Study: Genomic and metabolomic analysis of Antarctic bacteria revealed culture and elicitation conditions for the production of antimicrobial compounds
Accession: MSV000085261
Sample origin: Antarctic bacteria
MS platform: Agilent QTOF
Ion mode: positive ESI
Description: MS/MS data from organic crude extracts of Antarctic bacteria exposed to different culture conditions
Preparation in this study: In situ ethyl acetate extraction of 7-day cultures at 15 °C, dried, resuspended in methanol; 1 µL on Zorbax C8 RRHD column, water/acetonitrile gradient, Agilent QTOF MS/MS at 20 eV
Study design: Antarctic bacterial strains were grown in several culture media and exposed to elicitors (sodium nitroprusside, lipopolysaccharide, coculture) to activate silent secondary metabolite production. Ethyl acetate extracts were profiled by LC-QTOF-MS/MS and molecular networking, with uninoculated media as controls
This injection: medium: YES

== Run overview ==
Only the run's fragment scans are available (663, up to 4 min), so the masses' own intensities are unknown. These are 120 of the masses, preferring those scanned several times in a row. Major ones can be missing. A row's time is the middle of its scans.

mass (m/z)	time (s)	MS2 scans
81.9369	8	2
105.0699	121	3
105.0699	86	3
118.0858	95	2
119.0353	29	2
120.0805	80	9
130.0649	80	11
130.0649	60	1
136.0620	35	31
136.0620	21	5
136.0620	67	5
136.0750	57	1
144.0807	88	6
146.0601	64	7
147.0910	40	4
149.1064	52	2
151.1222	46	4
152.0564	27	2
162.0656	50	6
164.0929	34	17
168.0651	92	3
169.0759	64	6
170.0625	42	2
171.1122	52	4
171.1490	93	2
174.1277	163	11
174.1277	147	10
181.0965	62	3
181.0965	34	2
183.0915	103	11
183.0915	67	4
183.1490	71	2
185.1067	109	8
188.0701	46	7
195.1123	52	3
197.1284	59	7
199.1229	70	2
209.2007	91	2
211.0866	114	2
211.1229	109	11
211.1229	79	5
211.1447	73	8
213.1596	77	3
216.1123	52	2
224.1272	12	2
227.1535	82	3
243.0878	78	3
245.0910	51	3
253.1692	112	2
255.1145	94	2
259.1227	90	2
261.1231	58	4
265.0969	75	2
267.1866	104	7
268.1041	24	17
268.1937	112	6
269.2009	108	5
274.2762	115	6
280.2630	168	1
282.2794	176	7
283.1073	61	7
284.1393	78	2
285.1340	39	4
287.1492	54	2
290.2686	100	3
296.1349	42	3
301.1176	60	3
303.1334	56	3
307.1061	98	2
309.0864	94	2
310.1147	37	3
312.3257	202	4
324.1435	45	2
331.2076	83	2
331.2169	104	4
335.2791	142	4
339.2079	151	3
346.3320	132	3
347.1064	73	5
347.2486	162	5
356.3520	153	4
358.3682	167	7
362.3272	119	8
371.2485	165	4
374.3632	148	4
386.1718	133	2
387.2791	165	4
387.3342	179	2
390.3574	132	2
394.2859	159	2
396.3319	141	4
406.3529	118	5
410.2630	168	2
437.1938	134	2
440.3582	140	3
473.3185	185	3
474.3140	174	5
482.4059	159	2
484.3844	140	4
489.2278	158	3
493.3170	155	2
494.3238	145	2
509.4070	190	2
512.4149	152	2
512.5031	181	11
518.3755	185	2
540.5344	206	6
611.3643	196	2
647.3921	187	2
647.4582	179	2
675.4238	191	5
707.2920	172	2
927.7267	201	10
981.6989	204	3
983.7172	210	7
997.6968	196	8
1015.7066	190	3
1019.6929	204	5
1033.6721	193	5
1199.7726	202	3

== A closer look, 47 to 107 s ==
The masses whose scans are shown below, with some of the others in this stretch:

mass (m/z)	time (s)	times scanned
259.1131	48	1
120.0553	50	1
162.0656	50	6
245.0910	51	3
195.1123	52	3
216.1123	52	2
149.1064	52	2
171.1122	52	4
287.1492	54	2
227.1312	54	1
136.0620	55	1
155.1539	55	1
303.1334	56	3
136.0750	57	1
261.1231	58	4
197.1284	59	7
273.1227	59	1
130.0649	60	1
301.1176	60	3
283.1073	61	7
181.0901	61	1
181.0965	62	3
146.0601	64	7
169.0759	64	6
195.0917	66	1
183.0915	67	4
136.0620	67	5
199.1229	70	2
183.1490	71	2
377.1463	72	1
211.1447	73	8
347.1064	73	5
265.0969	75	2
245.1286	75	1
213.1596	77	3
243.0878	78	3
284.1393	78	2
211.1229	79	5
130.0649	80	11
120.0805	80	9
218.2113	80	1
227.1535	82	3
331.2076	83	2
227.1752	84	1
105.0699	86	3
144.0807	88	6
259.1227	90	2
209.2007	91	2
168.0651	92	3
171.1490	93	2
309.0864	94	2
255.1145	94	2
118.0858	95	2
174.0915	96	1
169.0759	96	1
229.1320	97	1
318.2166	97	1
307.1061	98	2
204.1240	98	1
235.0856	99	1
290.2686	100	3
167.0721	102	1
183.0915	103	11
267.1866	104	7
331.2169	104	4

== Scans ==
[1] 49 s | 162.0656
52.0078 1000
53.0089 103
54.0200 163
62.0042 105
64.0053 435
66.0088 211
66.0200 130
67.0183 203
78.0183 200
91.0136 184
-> Ion formula probably C8H8N3O+. A better scan would help confirm this. Some main peaks are unassigned, so the spectrum may be mixed.

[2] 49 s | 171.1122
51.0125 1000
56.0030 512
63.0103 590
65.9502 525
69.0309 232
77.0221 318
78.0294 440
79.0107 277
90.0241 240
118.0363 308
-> Ion formula probably C8H15N2O2+. A better scan would help confirm this. Some main peaks are unassigned, so the spectrum may be mixed.

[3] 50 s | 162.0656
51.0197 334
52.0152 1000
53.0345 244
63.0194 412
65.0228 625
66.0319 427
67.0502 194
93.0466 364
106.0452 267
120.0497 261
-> Likely formula C8H7N3O ([M+H]+, ion C8H8N3O+). Some main peaks are unassigned, so the spectrum may be mixed.

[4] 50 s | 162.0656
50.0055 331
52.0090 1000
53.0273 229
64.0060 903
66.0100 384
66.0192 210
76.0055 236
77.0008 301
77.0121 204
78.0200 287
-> Ion formula probably C8H8N3O+. A better scan would help confirm this.

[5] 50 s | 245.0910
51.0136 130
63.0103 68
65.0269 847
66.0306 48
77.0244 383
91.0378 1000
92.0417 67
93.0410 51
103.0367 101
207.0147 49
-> By mass alone: 91.0378 C3H7O3+. Ranked ion formulas (unconfirmed): C13H13N2O3+, score 0.84. The first would be C13H12N2O3 as [M+H]+. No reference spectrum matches.

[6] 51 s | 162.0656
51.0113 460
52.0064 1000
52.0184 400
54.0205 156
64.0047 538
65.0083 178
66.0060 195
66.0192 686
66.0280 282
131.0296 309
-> Ion formula probably C8H8N3O+. A better scan would help confirm this.

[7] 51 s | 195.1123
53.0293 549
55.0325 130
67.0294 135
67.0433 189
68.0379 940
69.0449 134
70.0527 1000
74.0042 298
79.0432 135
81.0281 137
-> Ion formula probably C10H15N2O2+.

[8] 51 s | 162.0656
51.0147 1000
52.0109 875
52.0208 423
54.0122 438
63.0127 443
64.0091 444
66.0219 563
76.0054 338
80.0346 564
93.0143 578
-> Ion formula probably C8H8N3O+. A better scan would help confirm this. Some main peaks are unassigned, so the spectrum may be mixed.

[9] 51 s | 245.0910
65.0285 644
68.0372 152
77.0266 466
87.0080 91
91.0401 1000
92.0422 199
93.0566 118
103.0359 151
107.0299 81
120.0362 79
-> Mass differences fit C6H12O6 to 65.0285. By mass alone: 87.0080 C3H3O3+. Formula: undetermined. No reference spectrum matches.

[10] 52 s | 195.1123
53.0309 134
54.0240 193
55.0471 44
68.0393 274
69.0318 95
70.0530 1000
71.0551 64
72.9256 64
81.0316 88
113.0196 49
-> Ion formula probably C10H15N2O2+.

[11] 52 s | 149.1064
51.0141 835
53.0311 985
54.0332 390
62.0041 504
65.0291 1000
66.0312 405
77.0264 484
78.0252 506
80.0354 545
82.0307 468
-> The ion is C9H13N2+. A better scan would help confirm this. Some main peaks are unassigned, so the spectrum may be mixed.

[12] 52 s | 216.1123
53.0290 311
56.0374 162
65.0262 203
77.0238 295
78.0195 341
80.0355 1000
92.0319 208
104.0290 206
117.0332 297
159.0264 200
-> Likely formula C12H13N3O ([M+H]+, ion C12H14N3O+). A better scan would help confirm this.

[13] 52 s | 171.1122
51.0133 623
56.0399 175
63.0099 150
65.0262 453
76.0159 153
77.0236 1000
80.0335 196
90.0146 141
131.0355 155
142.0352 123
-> Ion formula probably C8H15N2O2+. A better scan would help confirm this. Some main peaks are unassigned, so the spectrum may be mixed.

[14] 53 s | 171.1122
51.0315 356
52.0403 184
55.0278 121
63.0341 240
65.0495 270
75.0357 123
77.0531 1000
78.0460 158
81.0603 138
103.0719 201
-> Ion formula probably C8H15N2O2+. A better scan would help confirm this. Some main peaks are unassigned, so the spectrum may be mixed.

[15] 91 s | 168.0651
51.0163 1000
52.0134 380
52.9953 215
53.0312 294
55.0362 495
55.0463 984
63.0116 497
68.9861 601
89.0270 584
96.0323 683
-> Ion formula probably C8H10NO3+. A better scan would help confirm this. Some main peaks are unassigned, so the spectrum may be mixed.

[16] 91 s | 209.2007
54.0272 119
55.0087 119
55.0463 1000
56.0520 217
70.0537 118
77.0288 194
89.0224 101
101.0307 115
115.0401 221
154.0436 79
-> The ion is C13H25N2+. A better scan would help confirm this. Some main peaks are unassigned, so the spectrum may be mixed.

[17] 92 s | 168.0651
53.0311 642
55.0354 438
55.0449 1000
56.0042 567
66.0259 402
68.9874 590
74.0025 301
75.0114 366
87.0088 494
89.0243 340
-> Ion formula probably C8H10NO3+. Some main peaks are unassigned, so the spectrum may be mixed.

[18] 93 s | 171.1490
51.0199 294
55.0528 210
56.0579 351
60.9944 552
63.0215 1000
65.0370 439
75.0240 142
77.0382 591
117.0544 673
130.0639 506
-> The ion is C9H19N2O+. A better scan would help confirm this. Some main peaks are unassigned, so the spectrum may be mixed.

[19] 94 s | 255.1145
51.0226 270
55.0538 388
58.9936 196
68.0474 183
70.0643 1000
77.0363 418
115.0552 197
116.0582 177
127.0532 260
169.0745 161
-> Ion formula probably C15H15N2O2+. A better scan would help confirm this.

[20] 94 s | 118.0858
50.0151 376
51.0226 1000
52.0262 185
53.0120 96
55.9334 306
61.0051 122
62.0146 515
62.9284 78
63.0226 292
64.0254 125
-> Ion formula probably C5H12NO2+.

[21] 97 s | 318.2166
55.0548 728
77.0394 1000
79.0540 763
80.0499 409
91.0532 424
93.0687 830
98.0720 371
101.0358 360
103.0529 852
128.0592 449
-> By mass alone: 80.0499 C5H6N+, 55.0548 C4H7+. Ranked ion formulas (unconfirmed): C18H28N3O2+, score 0.22. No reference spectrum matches.

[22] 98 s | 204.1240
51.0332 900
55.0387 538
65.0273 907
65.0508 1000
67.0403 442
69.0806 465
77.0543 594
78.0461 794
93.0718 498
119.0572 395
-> Ion formula probably C10H14N5+. A better scan would help confirm this. Some main peaks are unassigned, so the spectrum may be mixed.

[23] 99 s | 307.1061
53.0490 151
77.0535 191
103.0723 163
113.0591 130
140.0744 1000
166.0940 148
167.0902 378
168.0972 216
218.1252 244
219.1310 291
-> Formula: undetermined. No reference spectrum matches.

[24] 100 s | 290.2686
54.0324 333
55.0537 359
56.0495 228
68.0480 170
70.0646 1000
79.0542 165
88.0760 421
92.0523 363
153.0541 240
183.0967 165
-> The ion is C16H36NO3+. A better scan would help confirm this.
Candidates for C16H35NO3 [M+H]+, with the chance of each:
2-[decyl-[2-(2-hydroxyethoxy)ethyl]amino]ethanol, CCCCCCCCCCN(CCO)CCOCCO (0.18)
2-[2-decoxyethyl(2-hydroxyethyl)amino]ethanol, CCCCCCCCCCOCCN(CCO)CCO (0.07)
something else (0.75)

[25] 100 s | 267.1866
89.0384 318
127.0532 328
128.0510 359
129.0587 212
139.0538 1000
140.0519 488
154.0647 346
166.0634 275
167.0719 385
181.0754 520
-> Reads as calcium adduct ion (CaC14H29NO+).

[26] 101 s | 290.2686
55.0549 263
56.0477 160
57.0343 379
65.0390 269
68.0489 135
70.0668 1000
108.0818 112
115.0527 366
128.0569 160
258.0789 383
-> The ion is C16H36NO3+. A better scan would help confirm this. Some main peaks are unassigned, so the spectrum may be mixed.

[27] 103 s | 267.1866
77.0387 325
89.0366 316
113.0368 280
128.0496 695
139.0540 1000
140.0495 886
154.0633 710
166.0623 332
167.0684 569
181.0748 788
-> Reads as calcium adduct ion (CaC14H29NO+).

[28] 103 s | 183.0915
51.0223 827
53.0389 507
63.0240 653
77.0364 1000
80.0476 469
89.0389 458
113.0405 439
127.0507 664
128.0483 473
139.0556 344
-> Likely formula C12H10N2 ([M+H]+, ion C12H11N2+).
Candidates for C12H10N2 [M+H]+, with the chance of each:
5,10-dihydrophenazine, c1ccc2c(c1)Nc1ccccc1N2 (0.16)
something else (0.84)

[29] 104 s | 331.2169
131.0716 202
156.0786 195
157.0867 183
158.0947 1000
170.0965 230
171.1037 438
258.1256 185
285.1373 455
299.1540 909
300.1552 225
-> Tentatively CN1C(=CC2=[N+](C)c3ccccc3C2(C)C)C(C)(C)c2ccccc21 (C23H27N2, [M]+). Some main peaks are unassigned, so the spectrum may be mixed.

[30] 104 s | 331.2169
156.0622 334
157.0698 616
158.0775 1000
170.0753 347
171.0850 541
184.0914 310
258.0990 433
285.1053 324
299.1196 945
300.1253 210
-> Ion formula probably C23H27N2+. A better scan would help confirm this. Some main peaks are unassigned, so the spectrum may be mixed.

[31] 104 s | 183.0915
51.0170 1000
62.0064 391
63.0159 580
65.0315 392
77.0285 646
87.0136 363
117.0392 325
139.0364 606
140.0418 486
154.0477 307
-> The ion is C12H11N2+. A better scan would help confirm this. Some main peaks are unassigned, so the spectrum may be mixed.

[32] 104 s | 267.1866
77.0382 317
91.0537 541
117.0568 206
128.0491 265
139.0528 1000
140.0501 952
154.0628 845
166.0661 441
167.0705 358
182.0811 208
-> Reads as calcium adduct ion (CaC14H29NO+).

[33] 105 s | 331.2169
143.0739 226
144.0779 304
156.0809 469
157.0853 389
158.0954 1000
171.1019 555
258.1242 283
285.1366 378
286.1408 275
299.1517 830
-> Tentatively CN1C(=CC2=[N+](C)c3ccccc3C2(C)C)C(C)(C)c2ccccc21 (C23H27N2, [M]+). Some main peaks are unassigned, so the spectrum may be mixed.

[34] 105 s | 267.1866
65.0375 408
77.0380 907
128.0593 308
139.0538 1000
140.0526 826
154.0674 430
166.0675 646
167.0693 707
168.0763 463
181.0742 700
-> Reads as calcium adduct ion (CaC14H29NO+).

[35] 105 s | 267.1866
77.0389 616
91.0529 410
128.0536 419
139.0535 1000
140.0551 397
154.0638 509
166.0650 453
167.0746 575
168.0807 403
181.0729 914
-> Reads as calcium adduct ion (CaC14H29NO+).

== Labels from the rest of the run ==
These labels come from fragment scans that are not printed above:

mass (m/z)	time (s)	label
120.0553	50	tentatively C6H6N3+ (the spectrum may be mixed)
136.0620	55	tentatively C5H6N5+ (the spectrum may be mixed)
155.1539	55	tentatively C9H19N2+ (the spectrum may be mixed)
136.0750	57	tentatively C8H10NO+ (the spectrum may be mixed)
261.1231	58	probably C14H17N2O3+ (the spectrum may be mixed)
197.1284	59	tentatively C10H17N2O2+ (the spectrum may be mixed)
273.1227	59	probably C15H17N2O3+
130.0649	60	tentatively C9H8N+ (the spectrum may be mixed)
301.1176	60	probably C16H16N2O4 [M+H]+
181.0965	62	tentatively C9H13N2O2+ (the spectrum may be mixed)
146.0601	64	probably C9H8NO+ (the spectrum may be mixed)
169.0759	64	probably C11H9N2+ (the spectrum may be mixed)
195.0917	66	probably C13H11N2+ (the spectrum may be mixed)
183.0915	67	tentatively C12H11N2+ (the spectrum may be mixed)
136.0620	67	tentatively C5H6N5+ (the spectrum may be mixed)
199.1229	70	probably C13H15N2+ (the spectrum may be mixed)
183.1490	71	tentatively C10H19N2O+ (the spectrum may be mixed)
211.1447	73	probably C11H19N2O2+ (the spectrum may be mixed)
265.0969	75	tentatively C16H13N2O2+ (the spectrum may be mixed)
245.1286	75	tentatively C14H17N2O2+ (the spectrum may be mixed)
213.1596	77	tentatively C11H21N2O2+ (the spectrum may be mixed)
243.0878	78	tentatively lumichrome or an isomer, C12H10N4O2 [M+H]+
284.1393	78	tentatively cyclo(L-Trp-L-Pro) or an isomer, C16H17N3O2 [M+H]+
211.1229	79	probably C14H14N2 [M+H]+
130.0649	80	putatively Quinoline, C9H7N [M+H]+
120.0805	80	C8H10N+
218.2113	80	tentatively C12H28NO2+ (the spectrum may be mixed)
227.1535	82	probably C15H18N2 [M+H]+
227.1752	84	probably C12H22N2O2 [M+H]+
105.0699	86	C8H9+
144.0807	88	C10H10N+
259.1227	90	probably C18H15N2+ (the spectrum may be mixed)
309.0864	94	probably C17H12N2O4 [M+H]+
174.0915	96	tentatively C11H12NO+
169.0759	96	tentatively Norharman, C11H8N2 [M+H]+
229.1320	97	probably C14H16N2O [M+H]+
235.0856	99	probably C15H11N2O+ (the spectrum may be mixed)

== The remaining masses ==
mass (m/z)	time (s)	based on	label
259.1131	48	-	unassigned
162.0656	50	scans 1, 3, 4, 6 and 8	probably C8H7N3O [M+H]+ (the spectrum may be mixed)
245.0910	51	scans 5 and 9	unassigned
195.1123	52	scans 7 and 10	tentatively C10H15N2O2+
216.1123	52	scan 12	probably C12H13N3O [M+H]+
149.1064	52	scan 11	probably C9H13N2+ (the spectrum may be mixed)
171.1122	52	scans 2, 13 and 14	tentatively C8H15N2O2+ (the spectrum may be mixed)
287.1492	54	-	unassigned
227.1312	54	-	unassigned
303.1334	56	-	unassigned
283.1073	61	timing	probably [M+H-H2O]+ of the molecule that gives 301.1176 (C16H16N2O4)
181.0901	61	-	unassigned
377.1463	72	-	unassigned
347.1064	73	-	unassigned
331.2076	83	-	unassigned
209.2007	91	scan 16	probably C13H25N2+ (the spectrum may be mixed)
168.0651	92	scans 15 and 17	tentatively C8H10NO3+ (the spectrum may be mixed)
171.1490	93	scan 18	probably C9H19N2O+ (the spectrum may be mixed)
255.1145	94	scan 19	tentatively C15H15N2O2+
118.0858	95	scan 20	tentatively C5H12NO2+
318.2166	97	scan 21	unassigned
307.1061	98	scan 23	unassigned
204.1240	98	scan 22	tentatively C10H14N5+ (the spectrum may be mixed)
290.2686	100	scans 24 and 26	probably C16H36NO3+
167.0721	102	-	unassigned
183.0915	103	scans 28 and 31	probably C12H10N2 [M+H]+
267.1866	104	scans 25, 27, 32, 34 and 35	probably a calcium adduct ion
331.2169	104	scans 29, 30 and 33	tentatively CN1C(=CC2=[N+](C)c3ccccc3C2(C)C)C(C)(C)c2ccccc21, C23H27N2 [M]+ (the spectrum may be mixed), usually a lab contaminant

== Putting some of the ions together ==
- At 60 s, 2 masses probably come from one molecule, C16H16N2O4: 301.1176 [M+H]+ and 283.1073 [M+H-H2O]+.